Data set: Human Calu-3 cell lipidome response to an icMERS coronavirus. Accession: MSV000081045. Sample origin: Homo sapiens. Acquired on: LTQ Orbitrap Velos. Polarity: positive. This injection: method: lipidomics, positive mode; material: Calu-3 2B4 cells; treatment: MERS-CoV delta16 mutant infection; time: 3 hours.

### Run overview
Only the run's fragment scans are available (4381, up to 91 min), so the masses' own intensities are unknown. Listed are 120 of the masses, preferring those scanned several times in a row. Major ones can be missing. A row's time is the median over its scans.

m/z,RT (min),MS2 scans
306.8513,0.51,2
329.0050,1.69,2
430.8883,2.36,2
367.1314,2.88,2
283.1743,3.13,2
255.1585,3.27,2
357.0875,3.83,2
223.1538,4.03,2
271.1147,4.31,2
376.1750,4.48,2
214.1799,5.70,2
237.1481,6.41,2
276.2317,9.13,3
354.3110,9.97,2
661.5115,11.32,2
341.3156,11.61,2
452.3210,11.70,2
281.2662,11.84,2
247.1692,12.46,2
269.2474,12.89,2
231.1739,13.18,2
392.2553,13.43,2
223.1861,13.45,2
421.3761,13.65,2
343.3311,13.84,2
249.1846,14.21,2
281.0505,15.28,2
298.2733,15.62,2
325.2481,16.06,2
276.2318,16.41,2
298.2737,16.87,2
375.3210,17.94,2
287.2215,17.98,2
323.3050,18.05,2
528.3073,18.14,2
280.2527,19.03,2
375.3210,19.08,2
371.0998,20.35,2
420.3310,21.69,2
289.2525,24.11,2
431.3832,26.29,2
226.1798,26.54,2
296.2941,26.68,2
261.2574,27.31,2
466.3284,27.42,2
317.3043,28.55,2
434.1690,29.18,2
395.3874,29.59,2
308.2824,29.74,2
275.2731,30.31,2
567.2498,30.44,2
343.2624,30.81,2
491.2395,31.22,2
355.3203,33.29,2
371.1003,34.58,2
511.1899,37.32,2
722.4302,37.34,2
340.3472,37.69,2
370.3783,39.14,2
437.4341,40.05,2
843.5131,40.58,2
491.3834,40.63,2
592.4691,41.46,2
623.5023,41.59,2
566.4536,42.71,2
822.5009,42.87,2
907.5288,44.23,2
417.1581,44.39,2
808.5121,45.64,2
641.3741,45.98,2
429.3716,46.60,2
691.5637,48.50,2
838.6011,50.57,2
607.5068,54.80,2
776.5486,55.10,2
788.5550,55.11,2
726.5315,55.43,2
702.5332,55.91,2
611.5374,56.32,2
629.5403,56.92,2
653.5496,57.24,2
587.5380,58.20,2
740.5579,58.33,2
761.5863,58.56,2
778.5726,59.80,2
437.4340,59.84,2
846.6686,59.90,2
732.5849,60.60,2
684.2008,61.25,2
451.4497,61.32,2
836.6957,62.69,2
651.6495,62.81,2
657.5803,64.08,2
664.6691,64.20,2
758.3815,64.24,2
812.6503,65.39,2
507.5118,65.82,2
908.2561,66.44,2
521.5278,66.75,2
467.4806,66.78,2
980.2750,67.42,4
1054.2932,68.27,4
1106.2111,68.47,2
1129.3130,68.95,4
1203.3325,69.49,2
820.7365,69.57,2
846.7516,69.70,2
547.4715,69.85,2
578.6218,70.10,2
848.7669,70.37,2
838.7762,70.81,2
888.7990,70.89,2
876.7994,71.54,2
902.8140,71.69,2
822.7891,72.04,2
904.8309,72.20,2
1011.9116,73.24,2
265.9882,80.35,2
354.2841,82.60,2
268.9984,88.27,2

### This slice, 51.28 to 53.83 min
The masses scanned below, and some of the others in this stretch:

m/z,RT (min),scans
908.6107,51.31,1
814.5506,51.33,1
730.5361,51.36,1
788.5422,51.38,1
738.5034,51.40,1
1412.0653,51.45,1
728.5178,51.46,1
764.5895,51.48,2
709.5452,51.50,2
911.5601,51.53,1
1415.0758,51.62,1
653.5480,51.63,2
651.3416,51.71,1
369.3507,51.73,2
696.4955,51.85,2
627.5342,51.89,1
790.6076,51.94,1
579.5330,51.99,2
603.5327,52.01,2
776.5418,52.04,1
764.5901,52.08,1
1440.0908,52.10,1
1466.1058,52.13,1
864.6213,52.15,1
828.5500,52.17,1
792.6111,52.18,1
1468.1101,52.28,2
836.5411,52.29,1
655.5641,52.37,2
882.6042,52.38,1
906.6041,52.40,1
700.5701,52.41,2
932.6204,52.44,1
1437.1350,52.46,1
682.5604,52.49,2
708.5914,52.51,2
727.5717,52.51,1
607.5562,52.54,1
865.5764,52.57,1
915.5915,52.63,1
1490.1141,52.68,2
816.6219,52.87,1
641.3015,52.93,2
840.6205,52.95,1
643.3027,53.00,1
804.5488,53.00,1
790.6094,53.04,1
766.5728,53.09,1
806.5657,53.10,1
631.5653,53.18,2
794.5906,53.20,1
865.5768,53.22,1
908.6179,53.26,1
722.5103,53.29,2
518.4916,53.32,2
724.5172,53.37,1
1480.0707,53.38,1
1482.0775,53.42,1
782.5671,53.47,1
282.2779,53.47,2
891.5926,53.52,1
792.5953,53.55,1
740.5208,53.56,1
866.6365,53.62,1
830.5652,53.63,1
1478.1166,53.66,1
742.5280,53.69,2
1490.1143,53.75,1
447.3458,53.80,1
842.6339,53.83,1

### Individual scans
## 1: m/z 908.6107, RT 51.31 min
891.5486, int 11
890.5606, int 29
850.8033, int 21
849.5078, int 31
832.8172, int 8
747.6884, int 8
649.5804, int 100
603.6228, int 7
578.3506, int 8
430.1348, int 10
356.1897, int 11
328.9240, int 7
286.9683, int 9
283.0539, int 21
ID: A weak lead: PI 38:3, C47H85O13P, [M+NH4]+. The selected precursor is its M+2 isotope peak.

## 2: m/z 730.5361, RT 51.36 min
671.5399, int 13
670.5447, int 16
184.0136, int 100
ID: Ion formula probably C40H77NO8P+. Likely class: Glycerophospholipids.

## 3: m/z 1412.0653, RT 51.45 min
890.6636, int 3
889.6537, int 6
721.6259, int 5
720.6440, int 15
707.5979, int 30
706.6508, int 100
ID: Ion formula probably C76H153N2O16P2+. Another ion of the same compound would help confirm this. Some main peaks are unassigned, so the spectrum may be mixed.

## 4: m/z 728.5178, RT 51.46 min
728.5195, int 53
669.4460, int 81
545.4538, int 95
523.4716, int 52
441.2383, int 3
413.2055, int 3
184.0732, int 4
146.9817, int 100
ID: C38H76NNaO8P+; most likely C38H76NO8P as [M+Na]+. No structure assigned. Likely class: Glycerophospholipids.
Fragment ions:
146.9817 C2H5NaO4P+
523.4716 C33H63O4+
669.4460 C35H67NaO8P+ (C3H9N lost)
728.5195 precursor

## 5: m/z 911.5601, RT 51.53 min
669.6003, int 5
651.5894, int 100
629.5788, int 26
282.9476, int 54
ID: C47H85NaO13P+; most likely C47H85O13P as [M+Na]+. No structure assigned. A better scan would help confirm this.
Fragment ions:
282.9476 C6H4O11P+
669.6003 C41H81O6+

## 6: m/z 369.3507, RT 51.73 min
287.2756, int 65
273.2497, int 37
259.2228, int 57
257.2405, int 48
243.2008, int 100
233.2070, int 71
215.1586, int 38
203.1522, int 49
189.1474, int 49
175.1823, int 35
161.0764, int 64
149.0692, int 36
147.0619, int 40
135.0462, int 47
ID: Ion formula probably C27H45+. A better scan would help confirm this.

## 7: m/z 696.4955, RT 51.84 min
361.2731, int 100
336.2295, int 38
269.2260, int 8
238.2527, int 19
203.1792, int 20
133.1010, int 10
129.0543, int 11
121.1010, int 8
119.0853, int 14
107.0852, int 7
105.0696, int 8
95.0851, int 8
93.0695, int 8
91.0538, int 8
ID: C39H71NO7P+; most likely C39H70NO7P as [M+H]+. No structure assigned. Likely class: Glycerophospholipids.
Fragment ions:
91.0538 C7H7+
93.0695 C7H9+
95.0851 C7H11+
105.0696 C8H9+
107.0852 C8H11+
119.0853 C9H11+
121.1010 C9H13+
129.0543 C6H9O3+
133.1010 C10H13+
203.1792 C15H23+
238.2527 C16H32N+
269.2260 C20H29+
336.2295 C16H35NO4P+
361.2731 C23H37O3+

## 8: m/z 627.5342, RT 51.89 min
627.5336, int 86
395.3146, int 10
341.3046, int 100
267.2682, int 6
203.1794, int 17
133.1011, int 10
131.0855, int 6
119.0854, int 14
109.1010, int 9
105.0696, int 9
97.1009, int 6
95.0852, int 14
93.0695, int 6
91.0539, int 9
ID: Ion formula probably C41H71O4+.
Fragment ions:
91.0539 C7H7+
93.0695 C7H9+
95.0852 C7H11+
97.1009 C7H13+
105.0696 C8H9+
109.1010 C8H13+
119.0854 C9H11+
131.0855 C10H11+
133.1011 C10H13+
203.1794 C15H23+
267.2682 C18H35O+
341.3046 C21H41O3+
395.3146 C24H43O4+
627.5336 precursor

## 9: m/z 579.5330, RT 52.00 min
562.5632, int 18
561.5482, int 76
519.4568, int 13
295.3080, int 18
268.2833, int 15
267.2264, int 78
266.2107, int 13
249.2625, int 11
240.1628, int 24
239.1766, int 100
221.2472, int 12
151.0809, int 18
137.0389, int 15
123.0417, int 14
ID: Composition C37H71O4+; not identified further. A better scan would help confirm this.

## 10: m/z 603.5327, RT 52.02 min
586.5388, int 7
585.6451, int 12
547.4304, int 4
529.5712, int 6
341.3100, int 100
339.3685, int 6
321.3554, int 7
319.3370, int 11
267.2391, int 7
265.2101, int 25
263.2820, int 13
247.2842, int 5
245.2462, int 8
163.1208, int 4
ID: Ion formula probably C39H71O4+.

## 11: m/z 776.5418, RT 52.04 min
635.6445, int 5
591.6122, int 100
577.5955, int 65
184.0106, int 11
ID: Composition C41H79NO10P+; not identified further. A better scan would help confirm this.

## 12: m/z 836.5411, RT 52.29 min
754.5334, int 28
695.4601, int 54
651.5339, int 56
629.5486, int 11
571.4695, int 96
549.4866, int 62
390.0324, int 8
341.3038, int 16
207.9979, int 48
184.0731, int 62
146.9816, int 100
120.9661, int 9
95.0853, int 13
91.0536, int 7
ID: Ion formula probably C46H79NO10P+.
Fragment ions:
91.0536 C7H7+
95.0853 C7H11+
184.0731 C5H15NO4P+
341.3038 C21H41O3+
549.4866 C35H65O4+
571.4695 C37H63O4+
629.5486 C41H73O4+

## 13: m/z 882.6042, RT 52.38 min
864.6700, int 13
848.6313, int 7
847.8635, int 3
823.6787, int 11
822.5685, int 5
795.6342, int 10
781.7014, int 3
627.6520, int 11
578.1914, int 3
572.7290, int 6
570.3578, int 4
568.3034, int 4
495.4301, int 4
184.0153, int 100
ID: Ion formula probably C45H89NO13P+. Another ion of the same compound would help confirm this.
Fragment ions:
184.0153 C7H7NO3P+

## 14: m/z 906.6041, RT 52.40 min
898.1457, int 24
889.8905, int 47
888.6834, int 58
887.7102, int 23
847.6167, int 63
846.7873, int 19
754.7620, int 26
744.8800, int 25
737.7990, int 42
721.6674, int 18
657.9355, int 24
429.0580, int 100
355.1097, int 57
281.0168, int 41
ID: Ion formula probably C47H89NO13P+.

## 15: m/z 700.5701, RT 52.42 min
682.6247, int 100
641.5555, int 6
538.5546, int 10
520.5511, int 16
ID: Ion formula probably C40H78NO8+. Some main peaks are unassigned, so the spectrum may be mixed.

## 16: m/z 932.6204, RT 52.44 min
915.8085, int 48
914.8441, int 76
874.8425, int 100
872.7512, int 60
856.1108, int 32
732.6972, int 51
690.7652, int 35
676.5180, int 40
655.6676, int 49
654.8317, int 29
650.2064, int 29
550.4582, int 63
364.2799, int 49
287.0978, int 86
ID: Ion formula probably C49H91NO13P+. A better scan would help confirm this.

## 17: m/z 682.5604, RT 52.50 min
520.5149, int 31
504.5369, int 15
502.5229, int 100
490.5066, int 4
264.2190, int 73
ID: Likely inorganic or metal-containing ion.

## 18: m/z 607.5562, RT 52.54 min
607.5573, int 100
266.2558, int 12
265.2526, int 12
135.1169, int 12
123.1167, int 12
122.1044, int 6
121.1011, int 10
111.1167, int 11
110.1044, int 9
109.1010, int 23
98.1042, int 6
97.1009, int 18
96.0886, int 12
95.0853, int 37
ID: Ion formula probably C39H73O4+. The selected precursor is its M+2 isotope peak.

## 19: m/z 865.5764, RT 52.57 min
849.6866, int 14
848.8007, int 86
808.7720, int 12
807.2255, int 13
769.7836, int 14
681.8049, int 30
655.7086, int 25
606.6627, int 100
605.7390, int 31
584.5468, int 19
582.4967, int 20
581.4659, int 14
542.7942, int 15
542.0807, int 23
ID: Ion formula probably C45H86O13P+. Another ion of the same compound would help confirm this. Some main peaks are unassigned, so the spectrum may be mixed.

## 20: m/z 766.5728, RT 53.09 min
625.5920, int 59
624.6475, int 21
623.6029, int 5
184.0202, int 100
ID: Ion formula probably C44H81NO7P+. Some main peaks are unassigned, so the spectrum may be mixed.

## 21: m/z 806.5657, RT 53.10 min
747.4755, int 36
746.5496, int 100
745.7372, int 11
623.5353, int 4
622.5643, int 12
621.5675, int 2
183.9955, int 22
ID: Ion formula probably C46H81NO8P+. A better scan would help confirm this.
Fragment ions:
746.5496 C44H77NO6P+ (C2H4O2 lost)

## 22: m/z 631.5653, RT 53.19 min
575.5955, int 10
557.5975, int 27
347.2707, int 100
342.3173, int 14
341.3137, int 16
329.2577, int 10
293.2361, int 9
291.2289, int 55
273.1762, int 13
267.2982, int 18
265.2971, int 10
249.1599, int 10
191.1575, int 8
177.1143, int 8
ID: Ion formula probably C41H75O4+. A better scan would help confirm this.

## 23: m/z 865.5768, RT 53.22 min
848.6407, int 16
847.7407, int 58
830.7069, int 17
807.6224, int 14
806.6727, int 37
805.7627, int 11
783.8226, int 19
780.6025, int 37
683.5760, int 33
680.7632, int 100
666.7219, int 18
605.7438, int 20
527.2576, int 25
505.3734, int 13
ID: Ion formula probably C45H86O13P+. Another ion of the same compound would help confirm this. Some main peaks are unassigned, so the spectrum may be mixed.

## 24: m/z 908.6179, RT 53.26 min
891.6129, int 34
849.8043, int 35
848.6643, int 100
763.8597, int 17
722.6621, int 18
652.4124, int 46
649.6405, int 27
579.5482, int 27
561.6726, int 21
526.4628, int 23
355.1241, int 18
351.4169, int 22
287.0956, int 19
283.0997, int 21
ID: Ion formula probably C47H91NO13P+. Another ion of the same compound would help confirm this.

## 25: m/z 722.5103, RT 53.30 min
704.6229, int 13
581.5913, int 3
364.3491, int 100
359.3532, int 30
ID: Composition C41H73NO7P+; not identified further. A better scan would help confirm this. Some main peaks are unassigned, so the spectrum may be mixed.

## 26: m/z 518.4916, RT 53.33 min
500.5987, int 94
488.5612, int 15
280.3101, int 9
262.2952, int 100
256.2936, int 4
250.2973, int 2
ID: Composition C34H64NO2+; not identified further. A better scan would help confirm this. Some main peaks are unassigned, so the spectrum may be mixed.

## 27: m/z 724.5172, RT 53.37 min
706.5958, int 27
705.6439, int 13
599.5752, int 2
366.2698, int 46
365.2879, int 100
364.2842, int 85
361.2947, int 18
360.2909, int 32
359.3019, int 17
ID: Ion formula probably C41H73NO7P+. The selected precursor is its M+2 isotope peak.

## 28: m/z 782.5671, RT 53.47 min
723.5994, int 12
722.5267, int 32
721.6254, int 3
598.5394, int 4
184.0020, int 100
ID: Likely the lipid PC 36:4 (C44H80NO8P, [M+H]+).
Fragment ions:
598.5394 C36H72NO5+
722.5267 C42H75O7P+•

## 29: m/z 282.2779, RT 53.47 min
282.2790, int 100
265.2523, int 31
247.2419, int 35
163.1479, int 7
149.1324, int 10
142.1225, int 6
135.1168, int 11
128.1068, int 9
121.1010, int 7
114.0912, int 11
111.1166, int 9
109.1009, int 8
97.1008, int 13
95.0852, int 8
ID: A weak lead: FA 18:1 amide, C18H35NO, [M+H]+.
Fragment ions:
95.0852 C7H11+
97.1008 C7H13+
109.1009 C8H13+
111.1166 C8H15+
114.0912 C6H12NO+
121.1010 C9H13+
128.1068 C7H14NO+
135.1168 C10H15+
142.1225 C8H16NO+
149.1324 C11H17+
247.2419 C18H31+ (H2O + NH3 lost)
265.2523 C18H33O+ (NH3 lost)
282.2790 precursor

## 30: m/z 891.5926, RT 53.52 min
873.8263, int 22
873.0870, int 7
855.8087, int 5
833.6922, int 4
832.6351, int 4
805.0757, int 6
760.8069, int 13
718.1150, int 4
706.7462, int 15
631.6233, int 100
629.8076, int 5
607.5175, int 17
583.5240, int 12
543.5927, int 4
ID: Ion formula probably C47H88O13P+. Another ion of the same compound would help confirm this.

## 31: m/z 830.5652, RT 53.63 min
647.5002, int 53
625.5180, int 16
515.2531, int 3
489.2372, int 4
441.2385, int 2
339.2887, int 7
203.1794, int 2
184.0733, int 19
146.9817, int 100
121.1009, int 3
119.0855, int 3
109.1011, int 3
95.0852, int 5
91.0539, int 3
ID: C46H82NNaO8P+; most likely C46H82NO8P as [M+Na]+. No structure assigned. Likely class: Glycerophospholipids.
Fragment ions:
95.0852 C7H11+
146.9817 C2H5NaO4P+
339.2887 C21H39O3+
489.2372 C25H39NaO6P+

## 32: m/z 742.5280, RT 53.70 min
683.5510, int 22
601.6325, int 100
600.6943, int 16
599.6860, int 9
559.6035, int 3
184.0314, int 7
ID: Composition C41H75NO8P+; not identified further. The selected precursor is its M+2 isotope peak.

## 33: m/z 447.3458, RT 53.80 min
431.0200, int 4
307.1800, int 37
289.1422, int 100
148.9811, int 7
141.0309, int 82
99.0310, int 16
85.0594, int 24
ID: Ion formula probably C28H47O4+. A better scan would help confirm this. Some main peaks are unassigned, so the spectrum may be mixed.

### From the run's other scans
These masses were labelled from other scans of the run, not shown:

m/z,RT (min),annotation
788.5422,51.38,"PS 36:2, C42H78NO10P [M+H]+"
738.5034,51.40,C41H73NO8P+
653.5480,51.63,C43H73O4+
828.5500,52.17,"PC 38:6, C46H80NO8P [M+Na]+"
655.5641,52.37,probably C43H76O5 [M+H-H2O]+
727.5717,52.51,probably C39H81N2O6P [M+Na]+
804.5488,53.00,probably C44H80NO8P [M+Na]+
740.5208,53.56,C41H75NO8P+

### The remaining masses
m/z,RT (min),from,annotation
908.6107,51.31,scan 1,perhaps an isotope peak of C47H89NO13P+
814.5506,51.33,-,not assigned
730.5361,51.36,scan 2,tentatively C40H77NO8P+
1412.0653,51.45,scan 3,tentatively C76H153N2O16P2+ (the spectrum may be mixed)
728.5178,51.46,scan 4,probably C38H76NO8P [M+Na]+
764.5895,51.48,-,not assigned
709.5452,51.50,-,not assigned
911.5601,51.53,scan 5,probably C47H85O13P [M+Na]+
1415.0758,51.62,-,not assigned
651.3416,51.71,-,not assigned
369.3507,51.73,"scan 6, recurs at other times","tentatively C27H45+ (perhaps background, or a peak's tail)"
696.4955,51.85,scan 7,probably C39H70NO7P [M+H]+
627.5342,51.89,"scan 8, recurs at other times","tentatively C41H71O4+ (perhaps background, or a peak's tail)"
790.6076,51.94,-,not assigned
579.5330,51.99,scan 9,probably C37H71O4+
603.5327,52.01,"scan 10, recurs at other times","tentatively C39H71O4+ (perhaps background, or a peak's tail)"
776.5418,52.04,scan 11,probably C41H79NO10P+
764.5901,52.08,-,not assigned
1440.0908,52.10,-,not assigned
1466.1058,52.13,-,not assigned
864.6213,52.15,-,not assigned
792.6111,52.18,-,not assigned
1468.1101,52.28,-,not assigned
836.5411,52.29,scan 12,tentatively C46H79NO10P+
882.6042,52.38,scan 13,tentatively C45H89NO13P+
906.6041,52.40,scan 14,tentatively C47H89NO13P+
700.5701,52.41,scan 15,tentatively C40H78NO8+ (the spectrum may be mixed)
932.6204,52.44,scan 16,tentatively C49H91NO13P+
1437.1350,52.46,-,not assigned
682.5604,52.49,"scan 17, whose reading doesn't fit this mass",not assigned
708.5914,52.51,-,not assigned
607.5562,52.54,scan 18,perhaps an isotope peak of C39H73O4+
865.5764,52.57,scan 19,tentatively C45H86O13P+ (the spectrum may be mixed)
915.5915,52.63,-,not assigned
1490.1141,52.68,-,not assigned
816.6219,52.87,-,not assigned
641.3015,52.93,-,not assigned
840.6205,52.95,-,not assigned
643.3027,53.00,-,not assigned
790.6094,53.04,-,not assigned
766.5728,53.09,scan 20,tentatively C44H81NO7P+ (the spectrum may be mixed)
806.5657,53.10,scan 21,tentatively C46H81NO8P+
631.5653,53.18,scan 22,tentatively C41H75O4+
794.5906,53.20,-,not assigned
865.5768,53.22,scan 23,tentatively C45H86O13P+ (the spectrum may be mixed)
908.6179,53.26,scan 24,tentatively C47H91NO13P+
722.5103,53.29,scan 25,probably C41H73NO7P+ (the spectrum may be mixed)
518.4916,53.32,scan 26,probably C34H64NO2+ (the spectrum may be mixed)
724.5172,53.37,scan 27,perhaps an isotope peak of C41H73NO7P+
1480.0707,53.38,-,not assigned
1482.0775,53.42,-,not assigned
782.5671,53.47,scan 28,"likely PC 36:4, C44H80NO8P [M+H]+"
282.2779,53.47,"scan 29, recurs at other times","tentatively FA 18:1 amide, C18H35NO [M+H]+, usually a lab contaminant (perhaps background, or a peak's tail)"
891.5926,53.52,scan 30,tentatively C47H88O13P+
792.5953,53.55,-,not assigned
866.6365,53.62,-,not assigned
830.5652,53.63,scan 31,probably C46H82NO8P [M+Na]+
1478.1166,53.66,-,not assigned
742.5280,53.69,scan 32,perhaps an isotope peak of C41H75NO8P+
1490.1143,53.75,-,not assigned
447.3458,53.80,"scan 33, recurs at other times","tentatively C28H47O4+ (the spectrum may be mixed) (perhaps background, or a peak's tail)"
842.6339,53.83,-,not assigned